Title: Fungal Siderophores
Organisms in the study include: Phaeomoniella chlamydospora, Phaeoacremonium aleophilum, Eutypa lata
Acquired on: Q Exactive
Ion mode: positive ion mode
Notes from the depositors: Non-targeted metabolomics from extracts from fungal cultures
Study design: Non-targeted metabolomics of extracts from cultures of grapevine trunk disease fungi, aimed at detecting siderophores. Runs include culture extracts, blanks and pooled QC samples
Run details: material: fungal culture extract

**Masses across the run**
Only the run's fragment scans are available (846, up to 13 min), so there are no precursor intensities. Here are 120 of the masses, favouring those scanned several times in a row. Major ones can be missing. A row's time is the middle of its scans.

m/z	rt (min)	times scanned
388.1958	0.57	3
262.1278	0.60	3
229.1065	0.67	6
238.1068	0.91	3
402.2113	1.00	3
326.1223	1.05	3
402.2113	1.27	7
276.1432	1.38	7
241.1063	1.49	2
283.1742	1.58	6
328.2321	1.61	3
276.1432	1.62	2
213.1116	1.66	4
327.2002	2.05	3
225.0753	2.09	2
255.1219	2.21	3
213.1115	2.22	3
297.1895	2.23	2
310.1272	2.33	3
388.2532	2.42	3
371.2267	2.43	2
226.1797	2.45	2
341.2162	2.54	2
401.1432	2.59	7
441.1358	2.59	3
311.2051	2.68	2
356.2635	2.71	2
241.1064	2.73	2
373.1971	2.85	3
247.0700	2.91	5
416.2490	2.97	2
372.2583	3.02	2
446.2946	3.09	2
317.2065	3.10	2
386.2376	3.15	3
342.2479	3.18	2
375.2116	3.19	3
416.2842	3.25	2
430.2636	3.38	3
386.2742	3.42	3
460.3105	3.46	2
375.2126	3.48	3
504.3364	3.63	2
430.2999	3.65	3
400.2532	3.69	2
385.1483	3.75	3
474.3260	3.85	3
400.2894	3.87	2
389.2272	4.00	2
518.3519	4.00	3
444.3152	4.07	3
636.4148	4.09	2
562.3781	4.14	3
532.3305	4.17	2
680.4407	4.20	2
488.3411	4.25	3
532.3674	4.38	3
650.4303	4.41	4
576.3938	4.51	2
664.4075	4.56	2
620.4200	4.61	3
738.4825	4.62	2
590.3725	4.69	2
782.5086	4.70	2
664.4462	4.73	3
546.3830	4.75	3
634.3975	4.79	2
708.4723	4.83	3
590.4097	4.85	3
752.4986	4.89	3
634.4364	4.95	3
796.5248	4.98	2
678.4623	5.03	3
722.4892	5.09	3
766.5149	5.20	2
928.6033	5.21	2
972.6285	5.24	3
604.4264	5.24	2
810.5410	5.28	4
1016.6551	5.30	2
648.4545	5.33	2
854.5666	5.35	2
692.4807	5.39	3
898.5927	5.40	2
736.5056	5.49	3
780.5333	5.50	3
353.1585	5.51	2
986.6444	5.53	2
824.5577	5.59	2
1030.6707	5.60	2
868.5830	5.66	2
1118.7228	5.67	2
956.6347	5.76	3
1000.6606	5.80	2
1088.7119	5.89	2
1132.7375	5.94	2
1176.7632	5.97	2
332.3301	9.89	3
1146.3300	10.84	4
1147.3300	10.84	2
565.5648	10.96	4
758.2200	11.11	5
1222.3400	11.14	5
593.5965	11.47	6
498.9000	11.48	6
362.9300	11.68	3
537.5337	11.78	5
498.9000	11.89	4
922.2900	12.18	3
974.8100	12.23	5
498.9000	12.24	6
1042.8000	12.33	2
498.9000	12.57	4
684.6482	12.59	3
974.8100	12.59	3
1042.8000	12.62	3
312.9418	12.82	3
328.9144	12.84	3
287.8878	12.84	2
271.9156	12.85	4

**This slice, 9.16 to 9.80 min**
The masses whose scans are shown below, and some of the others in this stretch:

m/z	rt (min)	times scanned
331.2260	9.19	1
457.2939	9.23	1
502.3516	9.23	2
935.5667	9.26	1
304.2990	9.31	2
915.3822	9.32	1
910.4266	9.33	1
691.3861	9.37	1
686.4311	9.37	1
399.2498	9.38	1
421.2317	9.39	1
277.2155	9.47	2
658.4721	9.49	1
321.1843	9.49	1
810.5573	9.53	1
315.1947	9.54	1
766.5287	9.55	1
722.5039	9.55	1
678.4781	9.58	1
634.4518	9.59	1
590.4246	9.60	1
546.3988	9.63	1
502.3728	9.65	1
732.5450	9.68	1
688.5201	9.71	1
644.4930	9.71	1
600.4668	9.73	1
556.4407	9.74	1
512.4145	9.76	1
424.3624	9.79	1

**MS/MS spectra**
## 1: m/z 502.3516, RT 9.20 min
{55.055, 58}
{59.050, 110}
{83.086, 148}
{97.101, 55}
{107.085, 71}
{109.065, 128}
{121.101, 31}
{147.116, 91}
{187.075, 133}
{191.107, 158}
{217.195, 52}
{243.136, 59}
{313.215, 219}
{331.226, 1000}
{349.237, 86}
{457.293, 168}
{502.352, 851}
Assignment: Best ion formula, uncertain: C30H48NO5+.
Peaks: 55.055 C4H7+; 59.050 C3H7O+; 83.086 C6H11+; 97.101 C7H13+; 107.085 C8H11+; 109.065 C7H9O+; 147.116 C11H15+; 187.075 C12H11O2+; 191.107 C12H15O2+; 217.195 C16H25+; 313.215 C21H29O2+; 331.226 C21H31O3+; 349.237 C21H33O4+; 457.293 C28H41O5+ loss of C2H7N; 502.352 C30H48NO5+ precursor

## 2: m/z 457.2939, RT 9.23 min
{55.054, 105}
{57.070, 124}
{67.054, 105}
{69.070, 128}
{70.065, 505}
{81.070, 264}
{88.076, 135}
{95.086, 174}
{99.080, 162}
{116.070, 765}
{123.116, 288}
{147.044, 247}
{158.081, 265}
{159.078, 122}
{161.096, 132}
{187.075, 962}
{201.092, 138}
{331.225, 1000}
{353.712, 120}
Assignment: Small ions: 158.081 C7H12NO3+, 123.116 C9H15+, 116.070 C5H10NO2+, 99.080 C6H11O+, 95.086 C7H11+, 88.076 C4H10NO+, 81.070 C6H9+, 70.065 C4H8N+, 69.070 C5H9+, 67.054 C5H7+, 55.054 C4H7+. Often a marker: 70.065 (proline immonium); isomers are possible.

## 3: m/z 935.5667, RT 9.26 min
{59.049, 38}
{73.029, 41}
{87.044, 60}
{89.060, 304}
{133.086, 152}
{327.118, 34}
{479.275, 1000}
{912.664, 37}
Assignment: Small ions: 89.060 C4H9O2+, 87.044 C4H7O2+. Often a marker: 89.060 (polyethylene glycol unit); isomers are possible.

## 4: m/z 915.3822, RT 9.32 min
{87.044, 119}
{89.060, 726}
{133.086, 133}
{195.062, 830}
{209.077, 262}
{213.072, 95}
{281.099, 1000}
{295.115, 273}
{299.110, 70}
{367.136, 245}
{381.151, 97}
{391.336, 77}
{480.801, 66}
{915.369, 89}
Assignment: Best ion formula, uncertain: C41H64NaO21+.
Peaks: 87.044 C4H7O2+; 89.060 C4H9O2+; 195.062 C8H12NaO4+; 209.077 C9H14NaO4+; 213.072 C8H14NaO5+; 281.099 C12H18NaO6+; 295.115 C13H20NaO6+; 299.110 C12H20NaO7+; 367.136 C16H24NaO8+; 381.151 C17H26NaO8+; 391.336 C29H43+

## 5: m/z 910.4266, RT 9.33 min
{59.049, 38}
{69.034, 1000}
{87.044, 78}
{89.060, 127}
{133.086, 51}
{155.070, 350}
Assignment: Small ions: 155.070 C8H11O3+, 89.060 C4H9O2+, 87.044 C4H7O2+, 69.034 C4H5O+.

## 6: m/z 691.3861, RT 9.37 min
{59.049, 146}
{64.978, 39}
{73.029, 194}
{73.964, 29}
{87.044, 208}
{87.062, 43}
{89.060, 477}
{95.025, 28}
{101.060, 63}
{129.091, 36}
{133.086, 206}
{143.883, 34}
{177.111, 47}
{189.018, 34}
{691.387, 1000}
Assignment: Small ions: 129.091 C7H13O2+, 101.060 C5H9O2+, 89.060 C4H9O2+, 87.044 C4H7O2+, 73.029 C3H5O2+, 59.049 C3H7O+. Often a marker: 89.060 (polyethylene glycol unit); isomers are possible. Formula candidates: C32H60NaO14+ 0.38; C34H59O14+ 0.09.

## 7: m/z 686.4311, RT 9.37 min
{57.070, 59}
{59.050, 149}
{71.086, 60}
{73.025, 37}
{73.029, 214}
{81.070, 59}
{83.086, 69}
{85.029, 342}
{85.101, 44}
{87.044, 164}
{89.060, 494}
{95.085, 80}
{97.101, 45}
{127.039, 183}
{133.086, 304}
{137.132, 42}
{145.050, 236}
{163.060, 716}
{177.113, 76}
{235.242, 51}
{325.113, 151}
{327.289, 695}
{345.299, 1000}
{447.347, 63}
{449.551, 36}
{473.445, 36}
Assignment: Small ions: 163.060 C6H11O5+, 145.050 C6H9O4+, 127.039 C6H7O3+, 95.085 C7H11+, 89.060 C4H9O2+, 87.044 C4H7O2+, 85.029 C4H5O2+, 83.086 C6H11+, 81.070 C6H9+, 71.086 C5H11+. Often a marker: 163.060 (hexose oxonium), 89.060 (polyethylene glycol unit); isomers are possible.

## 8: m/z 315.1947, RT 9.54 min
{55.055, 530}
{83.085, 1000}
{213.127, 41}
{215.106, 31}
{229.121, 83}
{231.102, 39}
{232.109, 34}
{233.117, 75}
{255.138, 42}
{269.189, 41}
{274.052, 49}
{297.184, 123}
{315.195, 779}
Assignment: Ion C20H27O3+, likely [M+H]+ of C20H26O3; structure open.
Peaks: 55.055 C4H7+; 83.085 C6H11+; 213.127 C15H17O+; 229.121 C15H17O2+ loss of C5H10O; 233.117 C14H17O3+ loss of C6H10; 255.138 C17H19O2+ loss of C3H8O; 269.189 C19H25O+ loss of CH2O2; 297.184 C20H25O2+ loss of H2O; 315.195 C20H27O3+ precursor

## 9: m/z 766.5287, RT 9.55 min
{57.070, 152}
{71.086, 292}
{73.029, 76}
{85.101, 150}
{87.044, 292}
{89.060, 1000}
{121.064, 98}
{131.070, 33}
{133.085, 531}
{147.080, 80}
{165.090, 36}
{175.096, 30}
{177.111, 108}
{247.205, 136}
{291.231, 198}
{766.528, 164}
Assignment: Tentatively CCCCCCCCCc1ccc(OCCOCCOCCOCCOCCOCCOCCOCCOCCOCCOCCOCCO)cc1 or a related isomer (C39H72O13, [M+NH4]+).
Peaks: 57.070 C4H9+; 71.086 C5H11+; 73.029 C3H5O2+; 85.101 C6H13+; 87.044 C4H7O2+; 89.060 C4H9O2+; 121.064 C8H9O+; 147.080 C10H11O+; 247.205 C17H27O+; 291.231 C19H31O2+; 766.528 C39H76NO13+ precursor
Ranked candidates for C39H72O13 [M+NH4]+: CCCCCCCCCc1ccc(OCCOCCOCCOCCOCCOCCOCCOCCOCCOCCOCCOCCO)cc1 34%; CCCCCCC(C)(C)c1ccc(OCCOCCOCCOCCOCCOCCOCCOCCOCCOCCOCCOCCO)cc1 10%; CCC(C)CCC(CC)c1ccc(OCCOCCOCCOCCOCCOCCOCCOCCOCCOCCOCCOCCO)cc1 6%; CCCCC(CCCC)c1ccc(OCCOCCOCCOCCOCCOCCOCCOCCOCCOCCOCCOCCO)cc1 3%; other 47%

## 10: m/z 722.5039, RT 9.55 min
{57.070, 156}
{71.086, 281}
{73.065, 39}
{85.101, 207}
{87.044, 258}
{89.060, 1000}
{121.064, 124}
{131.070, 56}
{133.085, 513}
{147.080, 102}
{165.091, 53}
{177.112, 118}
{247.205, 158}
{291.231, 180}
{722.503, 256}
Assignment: Tentatively CCCCCCCCCc1ccc(OCCOCCOCCOCCOCCOCCOCCOCCOCCOCCOCCO)cc1 or a related isomer (C37H68O12, [M+NH4]+). Class: Phenol ethers.
Peaks: 57.070 C4H9+; 71.086 C5H11+; 85.101 C6H13+; 87.044 C4H7O2+; 89.060 C4H9O2+; 121.064 C8H9O+; 131.070 C6H11O3+; 147.080 C10H11O+; 165.091 C10H13O2+; 247.205 C17H27O+; 291.231 C19H31O2+; 722.503 C37H72NO12+ precursor
Ranked candidates for C37H68O12 [M+NH4]+: CCCCCCCCCc1ccc(OCCOCCOCCOCCOCCOCCOCCOCCOCCOCCOCCO)cc1 37%; CCCCCCC(C)(C)c1ccc(OCCOCCOCCOCCOCCOCCOCCOCCOCCOCCOCCO)cc1 11%; CCC(C)CCC(CC)c1ccc(OCCOCCOCCOCCOCCOCCOCCOCCOCCOCCOCCO)cc1 6%; other 46%

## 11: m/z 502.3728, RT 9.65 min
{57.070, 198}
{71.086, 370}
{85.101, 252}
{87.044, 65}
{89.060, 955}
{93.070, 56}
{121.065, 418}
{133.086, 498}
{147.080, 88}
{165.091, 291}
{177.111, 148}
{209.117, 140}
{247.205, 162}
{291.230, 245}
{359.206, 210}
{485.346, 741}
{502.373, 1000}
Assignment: Ion C27H52NO7+, likely [M+NH4]+ of C27H48O7; structure open. Class: Benzene and substituted derivatives.
Peaks: 57.070 C4H9+; 71.086 C5H11+; 85.101 C6H13+; 87.044 C4H7O2+; 93.070 C7H9+; 121.065 C8H9O+; 147.080 C10H11O+; 165.091 C10H13O2+; 209.117 C12H17O3+; 247.205 C17H27O+; 359.206 C18H31O7+; 485.346 C27H49O7+ loss of NH3; 502.373 C27H52NO7+ precursor
Ranked candidates for C27H48O7 [M+NH4]+: CCCCCCC(C)(C)c1ccc(OCCOCCOCCOCCOCCOCCO)cc1 21%; CCCCCCCCCc1ccc(OCCOCCOCCOCCOCCOCCO)cc1 14%; other 65%

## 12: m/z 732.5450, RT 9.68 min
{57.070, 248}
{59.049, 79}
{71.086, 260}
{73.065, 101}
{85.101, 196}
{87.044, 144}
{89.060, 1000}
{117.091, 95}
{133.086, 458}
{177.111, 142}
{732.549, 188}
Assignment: Tentatively CCCCCCCCCCCCOCCOCCOCCOCCOCCOCCOCCOCCOCCOCCOCCOCCO or a related isomer (C36H74O13, [M+NH4]+). Class: Organooxygen compounds.
Peaks: 57.070 C4H9+; 59.049 C3H7O+; 71.086 C5H11+; 73.065 C4H9O+; 85.101 C6H13+; 87.044 C4H7O2+; 89.060 C4H9O2+; 117.091 C6H13O2+; 732.549 C36H78NO13+ precursor

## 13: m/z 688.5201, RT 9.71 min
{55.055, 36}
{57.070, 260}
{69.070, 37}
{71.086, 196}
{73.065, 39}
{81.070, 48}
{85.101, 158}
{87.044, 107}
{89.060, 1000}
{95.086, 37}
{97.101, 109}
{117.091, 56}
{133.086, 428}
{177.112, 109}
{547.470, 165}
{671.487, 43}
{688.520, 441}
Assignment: Tentatively CCCCCCCCCCCCOCCOCCOCCOCCOCCOCCOCCOCCOCCOCCOCCO or a related isomer (C34H70O12, [M+NH4]+).
Peaks: 57.070 C4H9+; 71.086 C5H11+; 81.070 C6H9+; 85.101 C6H13+; 87.044 C4H7O2+; 89.060 C4H9O2+; 97.101 C7H13+; 117.091 C6H13O2+; 688.520 C34H74NO12+ precursor

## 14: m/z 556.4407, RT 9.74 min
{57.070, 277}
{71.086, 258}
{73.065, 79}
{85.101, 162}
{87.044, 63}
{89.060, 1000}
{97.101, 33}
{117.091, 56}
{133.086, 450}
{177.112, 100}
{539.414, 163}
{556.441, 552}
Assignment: Tentatively Octaethylene glycol monododecyl ether, CCCCCCCCCCCCOCCOCCOCCOCCOCCOCCOCCOCCO or a related isomer (C28H58O9, [M+NH4]+).
Peaks: 57.070 C4H9+; 71.086 C5H11+; 73.065 C4H9O+; 85.101 C6H13+; 87.044 C4H7O2+; 89.060 C4H9O2+; 117.091 C6H13O2+; 539.414 C28H59O9+ loss of NH3; 556.441 C28H62NO9+ precursor

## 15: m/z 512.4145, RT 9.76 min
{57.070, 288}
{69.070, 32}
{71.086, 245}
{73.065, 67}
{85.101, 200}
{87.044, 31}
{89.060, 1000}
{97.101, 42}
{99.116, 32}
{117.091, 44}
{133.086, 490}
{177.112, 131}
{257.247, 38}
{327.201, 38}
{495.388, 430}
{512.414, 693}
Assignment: Tentatively Dodecylheptaglycol, CCCCCCCCCCCCOCCOCCOCCOCCOCCOCCOCCO or a related isomer (C26H54O8, [M+NH4]+).
Peaks: 57.070 C4H9+; 71.086 C5H11+; 73.065 C4H9O+; 85.101 C6H13+; 89.060 C4H9O2+; 97.101 C7H13+; 117.091 C6H13O2+; 495.388 C26H55O8+ loss of NH3; 512.414 C26H58NO8+ precursor

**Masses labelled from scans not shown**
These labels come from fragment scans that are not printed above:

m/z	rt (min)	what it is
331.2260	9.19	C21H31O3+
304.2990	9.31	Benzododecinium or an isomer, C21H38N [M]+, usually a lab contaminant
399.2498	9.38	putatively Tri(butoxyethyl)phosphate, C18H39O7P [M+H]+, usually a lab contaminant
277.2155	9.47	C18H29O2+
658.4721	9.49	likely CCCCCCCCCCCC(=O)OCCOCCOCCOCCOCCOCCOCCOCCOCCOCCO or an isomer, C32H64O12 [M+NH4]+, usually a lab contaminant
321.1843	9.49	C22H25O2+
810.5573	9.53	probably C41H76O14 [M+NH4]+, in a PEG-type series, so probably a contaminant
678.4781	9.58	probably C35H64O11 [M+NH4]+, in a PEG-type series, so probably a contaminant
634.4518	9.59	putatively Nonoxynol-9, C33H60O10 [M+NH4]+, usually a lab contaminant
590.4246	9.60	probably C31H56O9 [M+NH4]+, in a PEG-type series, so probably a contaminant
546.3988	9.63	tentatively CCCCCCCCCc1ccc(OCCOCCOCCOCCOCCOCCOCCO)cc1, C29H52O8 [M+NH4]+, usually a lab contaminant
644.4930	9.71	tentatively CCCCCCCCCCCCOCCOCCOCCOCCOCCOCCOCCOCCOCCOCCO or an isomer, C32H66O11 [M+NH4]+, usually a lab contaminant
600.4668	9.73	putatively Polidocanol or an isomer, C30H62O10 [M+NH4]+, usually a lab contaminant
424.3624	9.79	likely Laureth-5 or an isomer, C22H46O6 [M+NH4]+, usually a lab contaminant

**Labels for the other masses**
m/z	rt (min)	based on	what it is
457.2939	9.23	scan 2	unknown
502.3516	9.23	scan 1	tentatively C30H48NO5+
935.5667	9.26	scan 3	unknown
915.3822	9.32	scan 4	tentatively C41H64NaO21+
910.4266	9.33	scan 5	unknown
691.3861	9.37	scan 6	unknown
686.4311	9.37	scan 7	unknown
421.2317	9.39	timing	probably [M+Na]+ of the molecule that gives 399.2498 (putatively Tri(butoxyethyl)phosphate), usually a lab contaminant
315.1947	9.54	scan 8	probably C20H26O3 [M+H]+
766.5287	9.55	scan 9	tentatively CCCCCCCCCc1ccc(OCCOCCOCCOCCOCCOCCOCCOCCOCCOCCOCCOCCO)cc1 or an isomer, C39H72O13 [M+NH4]+, usually a lab contaminant
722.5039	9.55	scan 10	tentatively CCCCCCCCCc1ccc(OCCOCCOCCOCCOCCOCCOCCOCCOCCOCCOCCO)cc1 or an isomer, C37H68O12 [M+NH4]+, usually a lab contaminant
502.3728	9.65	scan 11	probably C27H48O7 [M+NH4]+, in a PEG-type series, so probably a contaminant
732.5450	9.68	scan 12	tentatively CCCCCCCCCCCCOCCOCCOCCOCCOCCOCCOCCOCCOCCOCCOCCOCCO or an isomer, C36H74O13 [M+NH4]+, usually a lab contaminant
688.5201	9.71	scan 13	tentatively CCCCCCCCCCCCOCCOCCOCCOCCOCCOCCOCCOCCOCCOCCOCCO or an isomer, C34H70O12 [M+NH4]+, usually a lab contaminant
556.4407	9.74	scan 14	tentatively Octaethylene glycol monododecyl ether or an isomer, C28H58O9 [M+NH4]+, usually a lab contaminant
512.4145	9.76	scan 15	tentatively Dodecylheptaglycol or an isomer, C26H54O8 [M+NH4]+, usually a lab contaminant

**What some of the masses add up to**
- At 9.38 min, 2 masses probably come from one molecule, putatively Tri(butoxyethyl)phosphate (C18H39O7P), usually a lab contaminant: 399.2498 [M+H]+ and 421.2317 [M+Na]+.